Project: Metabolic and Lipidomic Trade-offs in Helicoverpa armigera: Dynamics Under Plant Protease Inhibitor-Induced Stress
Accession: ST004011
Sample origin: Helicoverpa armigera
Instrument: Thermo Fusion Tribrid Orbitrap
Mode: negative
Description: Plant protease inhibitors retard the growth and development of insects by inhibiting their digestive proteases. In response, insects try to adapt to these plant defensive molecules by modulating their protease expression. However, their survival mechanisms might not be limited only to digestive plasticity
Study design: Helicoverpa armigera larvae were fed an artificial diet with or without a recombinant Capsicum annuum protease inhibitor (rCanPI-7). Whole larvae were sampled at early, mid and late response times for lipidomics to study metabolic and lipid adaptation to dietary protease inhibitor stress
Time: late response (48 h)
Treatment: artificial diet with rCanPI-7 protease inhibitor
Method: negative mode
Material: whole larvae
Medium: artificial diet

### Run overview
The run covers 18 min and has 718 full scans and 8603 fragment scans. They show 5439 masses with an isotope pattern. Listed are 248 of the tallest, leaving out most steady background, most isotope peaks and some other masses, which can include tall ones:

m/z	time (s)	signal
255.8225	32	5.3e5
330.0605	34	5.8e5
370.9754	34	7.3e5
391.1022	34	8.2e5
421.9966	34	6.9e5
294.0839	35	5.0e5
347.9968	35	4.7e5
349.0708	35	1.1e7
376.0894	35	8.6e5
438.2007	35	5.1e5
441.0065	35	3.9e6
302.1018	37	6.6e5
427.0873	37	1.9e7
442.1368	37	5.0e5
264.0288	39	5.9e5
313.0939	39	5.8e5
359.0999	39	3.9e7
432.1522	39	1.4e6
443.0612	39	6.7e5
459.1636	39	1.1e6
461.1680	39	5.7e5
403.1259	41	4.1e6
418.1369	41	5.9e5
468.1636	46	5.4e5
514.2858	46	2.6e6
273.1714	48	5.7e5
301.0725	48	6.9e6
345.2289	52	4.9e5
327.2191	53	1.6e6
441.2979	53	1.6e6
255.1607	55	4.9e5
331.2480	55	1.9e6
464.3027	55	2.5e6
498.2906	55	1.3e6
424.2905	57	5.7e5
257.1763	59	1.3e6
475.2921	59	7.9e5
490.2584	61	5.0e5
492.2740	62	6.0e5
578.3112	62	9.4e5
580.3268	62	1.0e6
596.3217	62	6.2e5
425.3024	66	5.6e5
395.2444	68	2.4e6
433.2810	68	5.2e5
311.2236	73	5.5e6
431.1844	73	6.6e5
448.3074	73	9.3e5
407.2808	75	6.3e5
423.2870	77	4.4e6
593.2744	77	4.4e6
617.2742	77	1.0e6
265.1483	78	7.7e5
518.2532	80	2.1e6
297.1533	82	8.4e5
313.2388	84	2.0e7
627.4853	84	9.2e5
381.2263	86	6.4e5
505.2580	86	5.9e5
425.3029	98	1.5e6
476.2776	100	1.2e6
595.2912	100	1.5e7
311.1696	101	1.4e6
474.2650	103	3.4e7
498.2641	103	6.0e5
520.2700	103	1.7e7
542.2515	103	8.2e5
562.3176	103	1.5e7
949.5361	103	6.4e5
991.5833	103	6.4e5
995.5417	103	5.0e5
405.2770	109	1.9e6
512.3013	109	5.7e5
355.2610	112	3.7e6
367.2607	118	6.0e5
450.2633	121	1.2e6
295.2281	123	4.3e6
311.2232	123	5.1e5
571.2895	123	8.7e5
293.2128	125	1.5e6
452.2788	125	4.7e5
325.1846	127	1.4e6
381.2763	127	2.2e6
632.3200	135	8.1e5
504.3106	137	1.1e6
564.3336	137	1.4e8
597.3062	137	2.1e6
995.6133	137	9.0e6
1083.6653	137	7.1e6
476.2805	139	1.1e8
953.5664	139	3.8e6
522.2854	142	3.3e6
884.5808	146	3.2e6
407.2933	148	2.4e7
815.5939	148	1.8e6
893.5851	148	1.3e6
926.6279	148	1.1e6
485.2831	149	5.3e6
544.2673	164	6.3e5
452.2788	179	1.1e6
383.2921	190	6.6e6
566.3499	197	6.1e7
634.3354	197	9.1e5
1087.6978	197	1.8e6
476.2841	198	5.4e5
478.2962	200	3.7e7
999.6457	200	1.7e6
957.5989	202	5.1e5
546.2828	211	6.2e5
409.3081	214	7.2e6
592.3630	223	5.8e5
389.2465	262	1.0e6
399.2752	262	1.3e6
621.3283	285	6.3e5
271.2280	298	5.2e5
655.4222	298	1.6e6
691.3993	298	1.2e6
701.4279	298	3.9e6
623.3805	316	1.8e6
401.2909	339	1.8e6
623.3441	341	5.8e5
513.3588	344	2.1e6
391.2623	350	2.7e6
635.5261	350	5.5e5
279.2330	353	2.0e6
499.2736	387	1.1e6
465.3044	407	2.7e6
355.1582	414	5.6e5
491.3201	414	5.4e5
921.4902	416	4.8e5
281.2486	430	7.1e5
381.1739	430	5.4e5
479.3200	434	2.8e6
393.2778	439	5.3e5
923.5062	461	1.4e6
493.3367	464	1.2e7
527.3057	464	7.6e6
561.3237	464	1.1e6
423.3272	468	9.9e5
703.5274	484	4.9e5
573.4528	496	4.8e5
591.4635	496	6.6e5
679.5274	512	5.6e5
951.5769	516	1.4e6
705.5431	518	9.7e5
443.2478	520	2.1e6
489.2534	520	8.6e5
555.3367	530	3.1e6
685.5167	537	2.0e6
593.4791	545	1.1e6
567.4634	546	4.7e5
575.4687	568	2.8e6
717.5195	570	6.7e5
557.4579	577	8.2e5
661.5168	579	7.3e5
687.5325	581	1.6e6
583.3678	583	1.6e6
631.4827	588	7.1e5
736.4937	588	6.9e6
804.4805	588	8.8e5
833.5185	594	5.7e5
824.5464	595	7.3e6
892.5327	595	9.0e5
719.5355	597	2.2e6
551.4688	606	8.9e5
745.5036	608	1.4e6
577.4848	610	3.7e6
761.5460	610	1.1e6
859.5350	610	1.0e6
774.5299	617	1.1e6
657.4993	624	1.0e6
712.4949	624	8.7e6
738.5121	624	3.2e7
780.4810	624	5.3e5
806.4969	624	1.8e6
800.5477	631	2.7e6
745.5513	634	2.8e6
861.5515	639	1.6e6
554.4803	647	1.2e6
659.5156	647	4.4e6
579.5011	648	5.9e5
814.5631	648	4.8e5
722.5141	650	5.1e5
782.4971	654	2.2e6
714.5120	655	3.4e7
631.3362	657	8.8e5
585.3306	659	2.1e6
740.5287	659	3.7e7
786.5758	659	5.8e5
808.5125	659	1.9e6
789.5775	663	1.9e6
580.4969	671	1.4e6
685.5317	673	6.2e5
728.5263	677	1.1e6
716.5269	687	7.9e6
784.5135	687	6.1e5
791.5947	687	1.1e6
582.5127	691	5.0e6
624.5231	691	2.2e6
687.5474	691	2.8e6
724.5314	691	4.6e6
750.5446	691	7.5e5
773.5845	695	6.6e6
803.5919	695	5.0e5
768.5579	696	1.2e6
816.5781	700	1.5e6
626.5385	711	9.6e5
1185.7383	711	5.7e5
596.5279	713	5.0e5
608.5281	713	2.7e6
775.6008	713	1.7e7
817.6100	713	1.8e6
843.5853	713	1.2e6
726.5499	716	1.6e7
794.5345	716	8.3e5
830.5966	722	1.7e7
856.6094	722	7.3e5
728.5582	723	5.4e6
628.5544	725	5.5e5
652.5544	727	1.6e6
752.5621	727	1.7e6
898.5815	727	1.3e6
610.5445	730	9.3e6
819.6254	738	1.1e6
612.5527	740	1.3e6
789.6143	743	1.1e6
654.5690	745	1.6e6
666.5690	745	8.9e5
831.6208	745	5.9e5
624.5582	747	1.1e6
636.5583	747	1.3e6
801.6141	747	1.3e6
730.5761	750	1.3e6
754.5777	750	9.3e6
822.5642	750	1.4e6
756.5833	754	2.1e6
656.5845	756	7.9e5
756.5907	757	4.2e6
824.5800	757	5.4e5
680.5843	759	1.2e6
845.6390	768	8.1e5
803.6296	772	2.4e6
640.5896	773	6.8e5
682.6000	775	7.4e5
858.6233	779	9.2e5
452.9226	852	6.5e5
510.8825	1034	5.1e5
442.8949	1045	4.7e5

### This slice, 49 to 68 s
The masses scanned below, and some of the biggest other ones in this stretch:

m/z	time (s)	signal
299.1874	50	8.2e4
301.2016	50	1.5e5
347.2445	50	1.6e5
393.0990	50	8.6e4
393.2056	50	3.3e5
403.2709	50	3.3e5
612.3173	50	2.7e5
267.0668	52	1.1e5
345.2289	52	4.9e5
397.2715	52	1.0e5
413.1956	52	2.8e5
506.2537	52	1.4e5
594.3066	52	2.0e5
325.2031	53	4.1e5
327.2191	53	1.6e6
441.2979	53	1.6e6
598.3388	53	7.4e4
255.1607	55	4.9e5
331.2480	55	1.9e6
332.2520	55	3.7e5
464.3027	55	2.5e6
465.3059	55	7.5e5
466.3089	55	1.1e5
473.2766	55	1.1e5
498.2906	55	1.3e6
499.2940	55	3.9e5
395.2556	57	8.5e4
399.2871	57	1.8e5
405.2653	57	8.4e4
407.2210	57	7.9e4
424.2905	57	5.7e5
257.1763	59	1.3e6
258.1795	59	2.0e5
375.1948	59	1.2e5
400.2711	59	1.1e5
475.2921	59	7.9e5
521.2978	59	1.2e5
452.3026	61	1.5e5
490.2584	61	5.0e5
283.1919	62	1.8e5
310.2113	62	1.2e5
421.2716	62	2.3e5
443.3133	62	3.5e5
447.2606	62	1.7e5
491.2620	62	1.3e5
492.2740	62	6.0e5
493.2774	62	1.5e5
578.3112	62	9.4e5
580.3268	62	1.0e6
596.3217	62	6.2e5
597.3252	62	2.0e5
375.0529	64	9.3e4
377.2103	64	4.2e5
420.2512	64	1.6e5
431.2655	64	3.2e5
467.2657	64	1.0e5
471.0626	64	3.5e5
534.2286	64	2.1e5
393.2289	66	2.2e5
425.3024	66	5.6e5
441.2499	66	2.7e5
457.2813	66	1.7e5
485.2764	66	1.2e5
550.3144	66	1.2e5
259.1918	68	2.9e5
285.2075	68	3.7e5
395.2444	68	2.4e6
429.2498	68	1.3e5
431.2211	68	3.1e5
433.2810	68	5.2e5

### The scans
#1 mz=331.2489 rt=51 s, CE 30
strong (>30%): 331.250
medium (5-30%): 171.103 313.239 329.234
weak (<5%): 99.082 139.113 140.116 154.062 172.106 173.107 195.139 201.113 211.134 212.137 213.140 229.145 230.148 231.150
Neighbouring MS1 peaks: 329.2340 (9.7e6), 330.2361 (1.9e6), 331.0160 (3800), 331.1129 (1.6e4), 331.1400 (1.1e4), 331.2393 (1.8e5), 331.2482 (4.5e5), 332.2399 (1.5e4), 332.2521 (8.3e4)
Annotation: Ion C18H35O5-, likely [M-H]- of C18H36O5; structure open.

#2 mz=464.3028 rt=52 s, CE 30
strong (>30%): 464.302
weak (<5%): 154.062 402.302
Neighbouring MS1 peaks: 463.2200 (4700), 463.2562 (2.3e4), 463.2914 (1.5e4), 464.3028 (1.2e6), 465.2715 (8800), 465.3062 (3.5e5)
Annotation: Ion formula probably C26H42NO6-. A better scan would help confirm this.

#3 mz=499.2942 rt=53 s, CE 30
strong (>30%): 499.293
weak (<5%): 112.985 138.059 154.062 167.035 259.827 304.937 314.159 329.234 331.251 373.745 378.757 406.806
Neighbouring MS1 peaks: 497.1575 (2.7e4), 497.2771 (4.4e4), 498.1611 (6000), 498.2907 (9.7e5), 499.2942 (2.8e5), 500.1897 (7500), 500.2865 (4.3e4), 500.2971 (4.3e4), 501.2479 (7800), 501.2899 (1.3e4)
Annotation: Ion formula probably C26H44NO6S-. What was isolated is the M+1 isotope of that ion. Estimated probability 0.68.

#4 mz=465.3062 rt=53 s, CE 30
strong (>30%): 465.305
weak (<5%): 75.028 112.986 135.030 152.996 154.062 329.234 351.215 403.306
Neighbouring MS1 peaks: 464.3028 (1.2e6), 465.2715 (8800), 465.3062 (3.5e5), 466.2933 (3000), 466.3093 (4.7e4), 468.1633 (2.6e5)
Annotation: Ion formula probably C26H42NO6-. What was isolated is the M+1 isotope of that ion.

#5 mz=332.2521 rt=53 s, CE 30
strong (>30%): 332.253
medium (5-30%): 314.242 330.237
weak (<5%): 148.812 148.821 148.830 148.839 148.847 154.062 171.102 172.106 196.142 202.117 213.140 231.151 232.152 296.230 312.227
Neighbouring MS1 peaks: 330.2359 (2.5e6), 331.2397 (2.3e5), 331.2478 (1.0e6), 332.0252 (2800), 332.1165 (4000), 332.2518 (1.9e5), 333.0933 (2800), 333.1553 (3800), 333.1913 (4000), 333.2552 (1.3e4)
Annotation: Ion formula C18H35O5-; adduct and structure open. What was isolated is the M+1 isotope of that ion.

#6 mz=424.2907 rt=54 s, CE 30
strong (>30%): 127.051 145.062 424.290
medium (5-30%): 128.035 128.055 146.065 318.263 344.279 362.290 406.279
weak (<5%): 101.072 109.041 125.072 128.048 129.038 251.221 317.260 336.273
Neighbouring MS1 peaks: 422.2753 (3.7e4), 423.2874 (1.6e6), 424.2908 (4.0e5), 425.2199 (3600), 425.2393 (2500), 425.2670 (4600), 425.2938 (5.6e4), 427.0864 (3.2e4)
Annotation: Ion C23H39N2O5-, likely [M-H]- of C23H40N2O5; structure open. What was isolated is the M+1 isotope of that ion. Estimated probability 0.92.

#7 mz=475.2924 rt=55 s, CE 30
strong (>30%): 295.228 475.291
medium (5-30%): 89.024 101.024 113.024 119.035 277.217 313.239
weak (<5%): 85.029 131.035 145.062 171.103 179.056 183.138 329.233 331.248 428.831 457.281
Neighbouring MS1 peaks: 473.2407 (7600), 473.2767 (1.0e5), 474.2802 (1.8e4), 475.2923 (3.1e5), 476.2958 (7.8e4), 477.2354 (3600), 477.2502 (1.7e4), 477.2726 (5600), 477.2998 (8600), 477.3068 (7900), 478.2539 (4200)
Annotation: Ion C24H43O9-, likely [M-H]- of C24H44O9; structure open. Estimated probability 0.99.
Ranked candidates for C24H44O9 [M-H]-: CCCCCC=CCC(OC1OC(CO)C(O)C(O)C1O)C(O)CCCCCCCC(=O)O (in silico) 0.07; CCCCCC=CCC(O)C(CCCCCCCC(=O)O)OC1OC(CO)C(O)C(O)C1O (in silico) 0.03; not listed 0.90
Peaks: 475.291 precursor; 457.281 C24H41O8- (H2O lost); 329.233 C18H33O5-; 313.239 C18H33O4-; 295.228 C18H31O3-; 277.217 C18H29O2-; 179.056 C6H11O6-; 171.103 C9H15O3-; 119.035 C4H7O4-; 113.024 C5H5O3-; 101.024 C4H5O3-; 89.024 C3H5O3-

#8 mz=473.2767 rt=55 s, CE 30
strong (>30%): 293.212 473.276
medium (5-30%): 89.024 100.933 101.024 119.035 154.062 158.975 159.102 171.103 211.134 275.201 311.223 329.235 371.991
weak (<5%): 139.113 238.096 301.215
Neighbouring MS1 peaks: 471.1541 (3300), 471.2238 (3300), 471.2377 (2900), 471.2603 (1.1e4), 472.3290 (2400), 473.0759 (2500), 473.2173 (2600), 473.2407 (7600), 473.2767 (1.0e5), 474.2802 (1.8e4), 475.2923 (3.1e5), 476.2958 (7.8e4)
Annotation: Ion formula probably C24H41O9-. Estimated probability 0.71.
Peaks: 473.276 precursor; 329.235 C18H33O5-; 311.223 C18H31O4-; 293.212 C18H29O3-; 275.201 C18H27O2-; 211.134 C12H19O3-; 171.103 C9H15O3-; 159.102 C8H15O3-; 139.113 C9H15O-; 119.035 C4H7O4-; 101.024 C4H5O3-; 89.024 C3H5O3-

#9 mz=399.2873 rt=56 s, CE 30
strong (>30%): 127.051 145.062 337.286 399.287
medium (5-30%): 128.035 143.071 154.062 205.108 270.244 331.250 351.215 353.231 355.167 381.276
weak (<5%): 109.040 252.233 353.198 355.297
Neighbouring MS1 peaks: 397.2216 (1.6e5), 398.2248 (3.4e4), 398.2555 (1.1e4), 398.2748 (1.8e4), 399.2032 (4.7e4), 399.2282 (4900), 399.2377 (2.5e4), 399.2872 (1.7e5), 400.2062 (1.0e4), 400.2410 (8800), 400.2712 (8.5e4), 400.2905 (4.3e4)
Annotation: Ion C21H39N2O5-, likely [M-H]- of C21H40N2O5; structure open. Estimated probability 0.99.
Ranked candidates for C21H40N2O5 [M-H]-: NC(=O)CCC(NC(=O)CCCCCCCCCCCCCCCO)C(=O)O (in silico) 0.05; CCCCCCCCC(O)CCCCCCC(=O)NC(CCC(N)=O)C(=O)O (in silico) 0.04; CCCCCCC(O)CCCCCCCCC(=O)NC(CCC(N)=O)C(=O)O (in silico) 0.03; not listed 0.88
Peaks: 399.287 precursor; 381.276 C21H37N2O4- (H2O lost); 355.297 C20H39N2O3- (CO2 lost); 353.231 C20H33O5- (CH6N2 lost); 337.286 C20H37N2O2- (CH2O3 lost); 331.250 C18H35O5- (C3H4N2 lost); 270.244 C16H32NO2-; 252.233 C16H30NO-; 205.108 C9H17O5-; 145.062 C5H9N2O3-; 143.071 C7H11O3-; 128.035 C5H6NO3-; 127.051 C5H7N2O2-; 109.040 C5H5N2O-

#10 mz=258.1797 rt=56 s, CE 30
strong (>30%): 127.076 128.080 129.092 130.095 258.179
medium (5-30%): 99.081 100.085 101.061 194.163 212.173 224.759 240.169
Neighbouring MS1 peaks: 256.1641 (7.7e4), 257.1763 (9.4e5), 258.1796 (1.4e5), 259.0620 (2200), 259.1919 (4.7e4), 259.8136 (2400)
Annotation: Ion formula C14H25O4-; adduct and structure open. What was isolated is the M+1 isotope of that ion.

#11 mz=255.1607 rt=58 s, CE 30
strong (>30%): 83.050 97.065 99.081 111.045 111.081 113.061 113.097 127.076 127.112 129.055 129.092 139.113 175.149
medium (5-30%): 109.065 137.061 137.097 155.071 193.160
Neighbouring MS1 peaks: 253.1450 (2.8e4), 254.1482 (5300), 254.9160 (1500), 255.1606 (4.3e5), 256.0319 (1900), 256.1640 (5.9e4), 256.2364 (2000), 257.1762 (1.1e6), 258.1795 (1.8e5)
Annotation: Ion C14H23O4-, likely [M-H]- of C14H24O4; structure open. Estimated probability 0.98.
Peaks: 193.160 C13H21O- (CH2O3 lost); 175.149 C13H19- (CH4O4 lost); 155.071 C8H11O3-; 139.113 C9H15O-; 137.097 C9H13O-; 137.061 C8H9O2-; 129.092 C7H13O2-; 129.055 C6H9O3-; 127.112 C8H15O-; 127.076 C7H11O2-; 113.097 C7H13O-; 113.061 C6H9O2-; 111.081 C7H11O-; 111.045 C6H7O2-; 109.065 C7H9O-; 99.081 C6H11O-; 97.065 C6H9O-; 83.050 C5H7O-

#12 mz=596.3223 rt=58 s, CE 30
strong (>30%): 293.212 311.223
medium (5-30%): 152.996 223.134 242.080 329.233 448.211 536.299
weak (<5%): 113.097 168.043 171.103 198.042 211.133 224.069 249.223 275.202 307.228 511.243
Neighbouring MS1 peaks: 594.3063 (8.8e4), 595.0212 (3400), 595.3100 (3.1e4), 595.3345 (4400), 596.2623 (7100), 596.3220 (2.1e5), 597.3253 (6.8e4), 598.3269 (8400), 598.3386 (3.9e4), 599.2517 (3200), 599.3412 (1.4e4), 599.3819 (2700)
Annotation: Tentatively the lipid LPC 18:2;O2 (C26H50NO9P, [M+HCOO]-). Estimated probability 0.76.
Peaks: 536.299 C25H47NO9P- (C2H4O2 lost); 448.211 C20H35NO8P-; 329.233 C18H33O5-; 311.223 C18H31O4-; 307.228 C19H31O3-; 293.212 C18H29O3-; 242.080 C7H17NO6P-; 223.134 C13H19O3-; 152.996 C3H6O5P-

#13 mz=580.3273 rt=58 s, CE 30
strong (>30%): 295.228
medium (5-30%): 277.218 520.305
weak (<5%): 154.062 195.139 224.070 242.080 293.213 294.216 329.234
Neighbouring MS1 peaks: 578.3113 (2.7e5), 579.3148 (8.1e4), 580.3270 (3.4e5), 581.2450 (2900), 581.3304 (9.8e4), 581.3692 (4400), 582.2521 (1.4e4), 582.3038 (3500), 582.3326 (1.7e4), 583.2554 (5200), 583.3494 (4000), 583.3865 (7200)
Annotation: Tentatively the lipid LPC 18:2;O (C26H50NO8P, [M+HCOO]-). Estimated probability 0.95.
Peaks: 520.305 C25H47NO8P- (C2H4O2 lost); 295.228 C18H31O3-; 277.218 C18H29O2-; 242.080 C7H17NO6P-

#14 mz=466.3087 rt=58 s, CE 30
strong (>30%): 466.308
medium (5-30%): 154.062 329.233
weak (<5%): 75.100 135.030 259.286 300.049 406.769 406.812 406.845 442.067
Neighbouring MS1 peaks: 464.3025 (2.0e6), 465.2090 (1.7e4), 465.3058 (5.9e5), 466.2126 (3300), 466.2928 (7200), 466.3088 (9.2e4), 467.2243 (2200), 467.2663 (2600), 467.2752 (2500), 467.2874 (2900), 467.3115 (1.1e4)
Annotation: Ion formula probably C28H40N3O3-.

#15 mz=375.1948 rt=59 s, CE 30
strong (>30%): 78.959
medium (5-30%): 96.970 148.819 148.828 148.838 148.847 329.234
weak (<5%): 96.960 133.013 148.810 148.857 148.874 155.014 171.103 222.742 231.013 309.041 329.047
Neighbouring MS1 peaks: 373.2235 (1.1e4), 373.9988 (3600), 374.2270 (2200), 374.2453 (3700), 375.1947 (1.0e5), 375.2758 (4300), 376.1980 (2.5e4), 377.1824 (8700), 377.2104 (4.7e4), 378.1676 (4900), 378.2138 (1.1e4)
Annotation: Ion C18H32O6P-, likely [M-H]- of C18H33O6P; structure open. Estimated probability 0.88.
Peaks: 96.970 H2O4P-; 78.959 O3P-

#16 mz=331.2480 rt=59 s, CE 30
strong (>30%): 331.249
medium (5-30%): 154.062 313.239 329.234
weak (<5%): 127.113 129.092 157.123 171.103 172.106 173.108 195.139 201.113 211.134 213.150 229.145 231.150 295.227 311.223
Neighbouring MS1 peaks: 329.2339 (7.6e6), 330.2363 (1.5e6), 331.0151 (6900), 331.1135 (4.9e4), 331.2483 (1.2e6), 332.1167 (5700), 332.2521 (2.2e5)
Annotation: Ion formula C18H35O5-; adduct and structure open. Estimated probability 0.99.
Peaks: 331.249 precursor; 313.239 C18H33O4- (H2O lost); 295.227 C18H31O3- (2 H2O lost); 229.145 C12H21O4-; 213.150 C12H21O3-; 201.113 C10H17O4-; 171.103 C9H15O3-; 157.123 C9H17O2-; 129.092 C7H13O2-; 127.113 C8H15O-

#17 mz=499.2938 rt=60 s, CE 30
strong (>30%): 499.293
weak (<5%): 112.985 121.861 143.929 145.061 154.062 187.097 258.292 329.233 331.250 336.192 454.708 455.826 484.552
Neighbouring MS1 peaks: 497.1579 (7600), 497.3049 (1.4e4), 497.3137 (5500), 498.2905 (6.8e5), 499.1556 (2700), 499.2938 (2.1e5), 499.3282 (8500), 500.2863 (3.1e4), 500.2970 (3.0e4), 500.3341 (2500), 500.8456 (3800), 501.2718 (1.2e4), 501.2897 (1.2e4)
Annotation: Ion formula probably C26H44NO6S-. What was isolated is the M+1 isotope of that ion.

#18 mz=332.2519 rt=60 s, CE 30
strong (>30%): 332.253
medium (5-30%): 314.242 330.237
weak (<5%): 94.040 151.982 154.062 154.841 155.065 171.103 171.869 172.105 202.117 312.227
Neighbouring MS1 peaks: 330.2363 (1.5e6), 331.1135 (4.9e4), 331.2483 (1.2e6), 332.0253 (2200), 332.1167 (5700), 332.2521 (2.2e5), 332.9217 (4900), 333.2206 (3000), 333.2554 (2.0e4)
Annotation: Ion formula C18H35O5-; adduct and structure open. What was isolated is the M+1 isotope of that ion.

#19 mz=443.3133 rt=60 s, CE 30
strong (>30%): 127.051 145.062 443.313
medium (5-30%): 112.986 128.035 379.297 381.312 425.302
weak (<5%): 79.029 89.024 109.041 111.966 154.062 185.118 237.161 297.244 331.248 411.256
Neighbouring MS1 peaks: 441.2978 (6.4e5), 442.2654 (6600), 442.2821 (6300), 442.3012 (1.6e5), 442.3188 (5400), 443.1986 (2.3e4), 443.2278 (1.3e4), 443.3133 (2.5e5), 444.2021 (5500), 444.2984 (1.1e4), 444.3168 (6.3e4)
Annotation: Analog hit: Gln-DCA | CC(CCC(=O)NC(CCC(N)=O)C(=O)O)C1CCC2C3CCC4CC(O)CCC4(C)C3CC(O)C12C | [M-H]- | delta -76.0313 | -C6H4. So [M-H]- of C23H44N2O6. The link is tentative.
Peaks: 443.313 precursor; 425.302 C23H41N2O5- (H2O lost); 381.312 C22H41N2O3- (CH2O3 lost); 379.297 C22H39N2O3- (CH2O2 + H2O lost); 297.244 C18H33O3-; 145.062 C5H9N2O3-; 128.035 C5H6NO3-; 127.051 C5H7N2O2-; 109.041 C5H5N2O-

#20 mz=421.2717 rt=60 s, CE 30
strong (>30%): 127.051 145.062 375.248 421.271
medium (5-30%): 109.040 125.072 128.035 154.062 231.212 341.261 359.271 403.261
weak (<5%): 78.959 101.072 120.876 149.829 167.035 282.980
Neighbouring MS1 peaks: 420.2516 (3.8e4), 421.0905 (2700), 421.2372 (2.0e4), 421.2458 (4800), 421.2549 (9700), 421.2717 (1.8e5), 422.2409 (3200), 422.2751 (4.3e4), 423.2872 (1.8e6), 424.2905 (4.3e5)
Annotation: Ion C23H37N2O5-, likely [M-H]- of C23H38N2O5; structure open. Estimated probability 0.97. Likely class: Carboxylic acids and derivatives.
Peaks: 421.271 precursor; 403.261 C23H35N2O4- (H2O lost); 359.271 C22H35N2O2- (CH2O3 lost); 341.261 C22H33N2O- (CH4O4 lost); 231.212 C17H27-; 167.035 C8H7O4-; 145.062 C5H9N2O3-; 128.035 C5H6NO3-; 127.051 C5H7N2O2-; 125.072 C6H9N2O-; 109.040 C5H5N2O-

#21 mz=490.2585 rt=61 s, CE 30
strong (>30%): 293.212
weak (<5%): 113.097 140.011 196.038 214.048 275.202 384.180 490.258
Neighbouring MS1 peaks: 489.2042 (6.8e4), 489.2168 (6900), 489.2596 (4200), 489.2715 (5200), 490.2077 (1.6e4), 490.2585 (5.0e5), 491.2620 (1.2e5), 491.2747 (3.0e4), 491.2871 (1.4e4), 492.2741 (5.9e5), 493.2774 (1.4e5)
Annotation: Ion formula C23H41NO8P-; adduct and structure open. Estimated probability 0.99. Likely class: Glycerophospholipids.
Peaks: 490.258 precursor; 293.212 C18H29O3-

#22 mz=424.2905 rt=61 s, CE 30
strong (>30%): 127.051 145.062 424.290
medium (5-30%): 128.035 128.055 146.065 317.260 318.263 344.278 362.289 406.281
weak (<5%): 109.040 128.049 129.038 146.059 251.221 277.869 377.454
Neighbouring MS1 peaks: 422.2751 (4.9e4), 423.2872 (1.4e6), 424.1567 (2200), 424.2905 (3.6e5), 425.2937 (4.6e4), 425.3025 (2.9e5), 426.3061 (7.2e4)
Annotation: Ion C23H39N2O5-, likely [M-H]- of C23H40N2O5; structure open. What was isolated is the M+1 isotope of that ion. Estimated probability 0.92.

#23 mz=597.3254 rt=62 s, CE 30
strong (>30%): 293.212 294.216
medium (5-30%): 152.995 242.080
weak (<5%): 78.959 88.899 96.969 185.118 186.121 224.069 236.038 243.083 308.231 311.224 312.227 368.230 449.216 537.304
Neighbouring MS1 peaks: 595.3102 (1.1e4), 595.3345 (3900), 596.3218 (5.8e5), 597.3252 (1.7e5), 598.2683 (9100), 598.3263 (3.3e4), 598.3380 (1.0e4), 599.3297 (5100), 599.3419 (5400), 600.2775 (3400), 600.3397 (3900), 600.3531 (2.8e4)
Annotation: Ion formula probably C27H51NO11P-. What was isolated is the M+1 isotope of that ion.

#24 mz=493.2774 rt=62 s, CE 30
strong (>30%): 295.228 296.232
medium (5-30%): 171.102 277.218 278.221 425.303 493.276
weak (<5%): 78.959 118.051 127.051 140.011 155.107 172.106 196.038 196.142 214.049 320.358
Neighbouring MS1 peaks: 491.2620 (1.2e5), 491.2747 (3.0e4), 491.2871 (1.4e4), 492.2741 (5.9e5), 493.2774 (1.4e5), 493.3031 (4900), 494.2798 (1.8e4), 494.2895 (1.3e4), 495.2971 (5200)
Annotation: Ion formula C23H43NO8P-; adduct and structure open. What was isolated is the M+1 isotope of that ion.

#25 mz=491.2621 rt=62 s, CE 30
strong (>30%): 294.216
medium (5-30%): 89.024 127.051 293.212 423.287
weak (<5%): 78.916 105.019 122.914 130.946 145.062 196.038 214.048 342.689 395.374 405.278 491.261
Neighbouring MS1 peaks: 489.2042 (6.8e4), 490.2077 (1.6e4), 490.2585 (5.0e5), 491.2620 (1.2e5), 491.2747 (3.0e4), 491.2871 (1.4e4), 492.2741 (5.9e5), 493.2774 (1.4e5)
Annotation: Ion formula C23H41NO8P-; adduct and structure open. What was isolated is the M+1 isotope of that ion.

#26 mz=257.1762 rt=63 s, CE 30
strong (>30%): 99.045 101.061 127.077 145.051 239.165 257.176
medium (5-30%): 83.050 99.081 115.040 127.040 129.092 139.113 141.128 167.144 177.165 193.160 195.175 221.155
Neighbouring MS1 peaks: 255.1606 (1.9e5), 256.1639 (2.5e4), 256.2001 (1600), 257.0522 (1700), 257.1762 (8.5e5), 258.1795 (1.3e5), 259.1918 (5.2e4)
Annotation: Ion formula C14H25O4-; adduct and structure open. Estimated probability 1.00.
Peaks: 257.176 precursor; 239.165 C14H23O3- (H2O lost); 221.155 C14H21O2- (2 H2O lost); 195.175 C13H23O- (CH2O3 lost); 193.160 C13H21O- (CH2O2 + H2O lost); 177.165 C13H21- (CH4O4 lost); 167.144 C11H19O- (C3H6O3 lost); 145.051 C6H9O4-; 141.128 C9H17O-; 139.113 C9H15O-; 129.092 C7H13O2-; 127.077 C7H11O2-; 127.040 C6H7O3-; 115.040 C5H7O3-; 101.061 C5H9O2-; 99.081 C6H11O-; 99.045 C5H7O2-; 83.050 C5H7O-

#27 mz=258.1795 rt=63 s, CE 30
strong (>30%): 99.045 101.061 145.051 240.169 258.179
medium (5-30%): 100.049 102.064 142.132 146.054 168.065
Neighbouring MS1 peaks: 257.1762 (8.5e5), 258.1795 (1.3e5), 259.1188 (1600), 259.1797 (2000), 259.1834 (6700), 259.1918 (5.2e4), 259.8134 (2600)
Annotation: Ion formula C14H25O4-; adduct and structure open. What was isolated is the M+1 isotope of that ion.

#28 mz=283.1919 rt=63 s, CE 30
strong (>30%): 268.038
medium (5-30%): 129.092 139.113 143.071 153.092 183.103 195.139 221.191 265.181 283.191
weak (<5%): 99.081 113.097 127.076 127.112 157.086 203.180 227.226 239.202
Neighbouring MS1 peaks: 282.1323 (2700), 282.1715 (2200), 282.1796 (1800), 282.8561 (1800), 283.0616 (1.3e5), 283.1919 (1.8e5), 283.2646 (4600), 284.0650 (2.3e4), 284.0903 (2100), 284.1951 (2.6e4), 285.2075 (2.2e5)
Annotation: Ion formula C16H27O4-; adduct and structure open. Some main peaks are unassigned, so the spectrum may be mixed.

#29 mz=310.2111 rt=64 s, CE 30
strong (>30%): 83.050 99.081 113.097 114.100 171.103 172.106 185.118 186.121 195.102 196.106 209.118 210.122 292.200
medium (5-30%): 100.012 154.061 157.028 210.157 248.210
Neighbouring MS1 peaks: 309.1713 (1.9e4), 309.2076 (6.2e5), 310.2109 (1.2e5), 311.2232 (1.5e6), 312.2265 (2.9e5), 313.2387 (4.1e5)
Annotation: Ion formula C18H29O4-; adduct and structure open. What was isolated is the M+1 isotope of that ion.

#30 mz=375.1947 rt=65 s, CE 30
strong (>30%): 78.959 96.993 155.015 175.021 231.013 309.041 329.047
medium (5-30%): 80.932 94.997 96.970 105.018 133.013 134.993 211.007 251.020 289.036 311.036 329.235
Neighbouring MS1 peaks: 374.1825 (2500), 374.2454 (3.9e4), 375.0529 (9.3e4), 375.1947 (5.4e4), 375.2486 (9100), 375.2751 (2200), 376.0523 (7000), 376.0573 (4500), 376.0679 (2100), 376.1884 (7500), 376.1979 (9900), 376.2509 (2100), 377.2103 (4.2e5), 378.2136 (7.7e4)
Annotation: Ion C18H32O6P-, likely [M-H]- of C18H33O6P; structure open. Some main peaks are unassigned, so the spectrum may be mixed. The spectrum may be mixed.

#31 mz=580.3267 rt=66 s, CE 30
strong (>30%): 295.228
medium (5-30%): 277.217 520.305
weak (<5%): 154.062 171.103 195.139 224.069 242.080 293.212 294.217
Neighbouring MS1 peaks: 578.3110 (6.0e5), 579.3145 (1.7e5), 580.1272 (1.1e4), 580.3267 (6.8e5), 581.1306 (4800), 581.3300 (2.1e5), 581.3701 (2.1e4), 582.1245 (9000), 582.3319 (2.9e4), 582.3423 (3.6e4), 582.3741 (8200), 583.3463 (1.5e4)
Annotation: Tentatively the lipid LPC 18:2;O (C26H50NO8P, [M+HCOO]-). Estimated probability 0.95.
Peaks: 520.305 C25H47NO8P- (C2H4O2 lost); 295.228 C18H31O3-; 277.217 C18H29O2-

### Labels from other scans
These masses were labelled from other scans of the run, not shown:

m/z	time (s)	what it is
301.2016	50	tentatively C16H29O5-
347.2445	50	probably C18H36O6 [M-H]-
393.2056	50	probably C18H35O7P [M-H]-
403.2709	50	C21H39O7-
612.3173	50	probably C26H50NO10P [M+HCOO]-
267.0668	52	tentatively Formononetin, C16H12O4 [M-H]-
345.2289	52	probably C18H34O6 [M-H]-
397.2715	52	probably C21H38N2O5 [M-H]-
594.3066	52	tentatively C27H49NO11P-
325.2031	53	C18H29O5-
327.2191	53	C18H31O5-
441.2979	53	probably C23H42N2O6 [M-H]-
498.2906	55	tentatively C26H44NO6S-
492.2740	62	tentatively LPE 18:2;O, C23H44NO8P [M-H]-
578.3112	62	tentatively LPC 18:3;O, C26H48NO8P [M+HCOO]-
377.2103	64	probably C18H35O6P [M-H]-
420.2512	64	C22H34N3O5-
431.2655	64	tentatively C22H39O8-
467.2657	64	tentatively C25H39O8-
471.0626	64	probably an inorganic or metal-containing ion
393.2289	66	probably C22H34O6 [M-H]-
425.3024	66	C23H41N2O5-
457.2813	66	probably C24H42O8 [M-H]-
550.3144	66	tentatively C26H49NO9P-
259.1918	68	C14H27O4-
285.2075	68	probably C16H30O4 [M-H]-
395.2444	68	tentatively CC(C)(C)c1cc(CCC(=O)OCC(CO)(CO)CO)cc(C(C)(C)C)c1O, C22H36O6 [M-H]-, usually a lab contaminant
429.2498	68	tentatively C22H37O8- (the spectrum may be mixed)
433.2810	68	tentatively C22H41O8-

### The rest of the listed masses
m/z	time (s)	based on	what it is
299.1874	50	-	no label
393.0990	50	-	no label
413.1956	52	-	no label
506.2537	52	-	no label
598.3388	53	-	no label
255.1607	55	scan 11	probably C14H24O4 [M-H]-
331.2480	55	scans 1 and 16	probably C18H36O5 [M-H]-
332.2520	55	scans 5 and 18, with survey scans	probably an isotope peak of 331.2480
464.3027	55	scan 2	tentatively C26H42NO6-
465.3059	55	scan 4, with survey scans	probably an isotope peak of 464.3027
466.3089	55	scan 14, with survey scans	probably an isotope peak of 464.3027, and not the ion that its scan alone suggests
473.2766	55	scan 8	tentatively C24H41O9-
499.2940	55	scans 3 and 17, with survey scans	probably an isotope peak of 498.2906
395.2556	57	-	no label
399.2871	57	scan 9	probably C21H40N2O5 [M-H]-
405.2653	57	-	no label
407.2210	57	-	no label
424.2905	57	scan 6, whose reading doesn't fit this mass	no label
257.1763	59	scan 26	C14H25O4-
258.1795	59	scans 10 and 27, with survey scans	probably an isotope peak of 257.1763
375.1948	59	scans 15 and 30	probably C18H33O6P [M-H]-
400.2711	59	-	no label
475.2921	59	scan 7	probably C24H44O9 [M-H]-
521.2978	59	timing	probably [M+HCOO]- of the molecule that gives 475.2921 (C24H44O9)
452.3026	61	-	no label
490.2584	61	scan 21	C23H41NO8P-
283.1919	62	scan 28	probably C16H27O4- (the spectrum may be mixed)
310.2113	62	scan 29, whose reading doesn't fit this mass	no label
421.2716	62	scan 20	probably C23H38N2O5 [M-H]-
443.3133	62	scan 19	probably C23H44N2O6 [M-H]-
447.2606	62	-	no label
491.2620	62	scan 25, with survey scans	probably an isotope peak of 490.2584
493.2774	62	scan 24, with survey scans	probably an isotope peak of 492.2740
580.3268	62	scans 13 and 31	tentatively LPC 18:2;O, C26H50NO8P [M+HCOO]-
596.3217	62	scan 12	tentatively LPC 18:2;O2, C26H50NO9P [M+HCOO]-
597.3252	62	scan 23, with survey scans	probably an isotope peak of 596.3217
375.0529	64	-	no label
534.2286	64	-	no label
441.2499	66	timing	probably [M+HCOO]- of the molecule that gives 395.2444 (C22H36O6), usually a lab contaminant
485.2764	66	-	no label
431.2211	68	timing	probably [M+Cl]- of the molecule that gives 395.2444 (C22H36O6), usually a lab contaminant

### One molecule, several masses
- At 59 s, 2 masses probably come from one molecule, C24H44O9: 475.2921 [M-H]- and 521.2978 [M+HCOO]-.
- At 68 s, 3 masses probably come from one molecule, tentatively CC(C)(C)c1cc(CCC(=O)OCC(CO)(CO)CO)cc(C(C)(C)C)c1O (C22H36O6), usually a lab contaminant: 395.2444 [M-H]-, 441.2499 [M+HCOO]- and 431.2211 [M+Cl]-.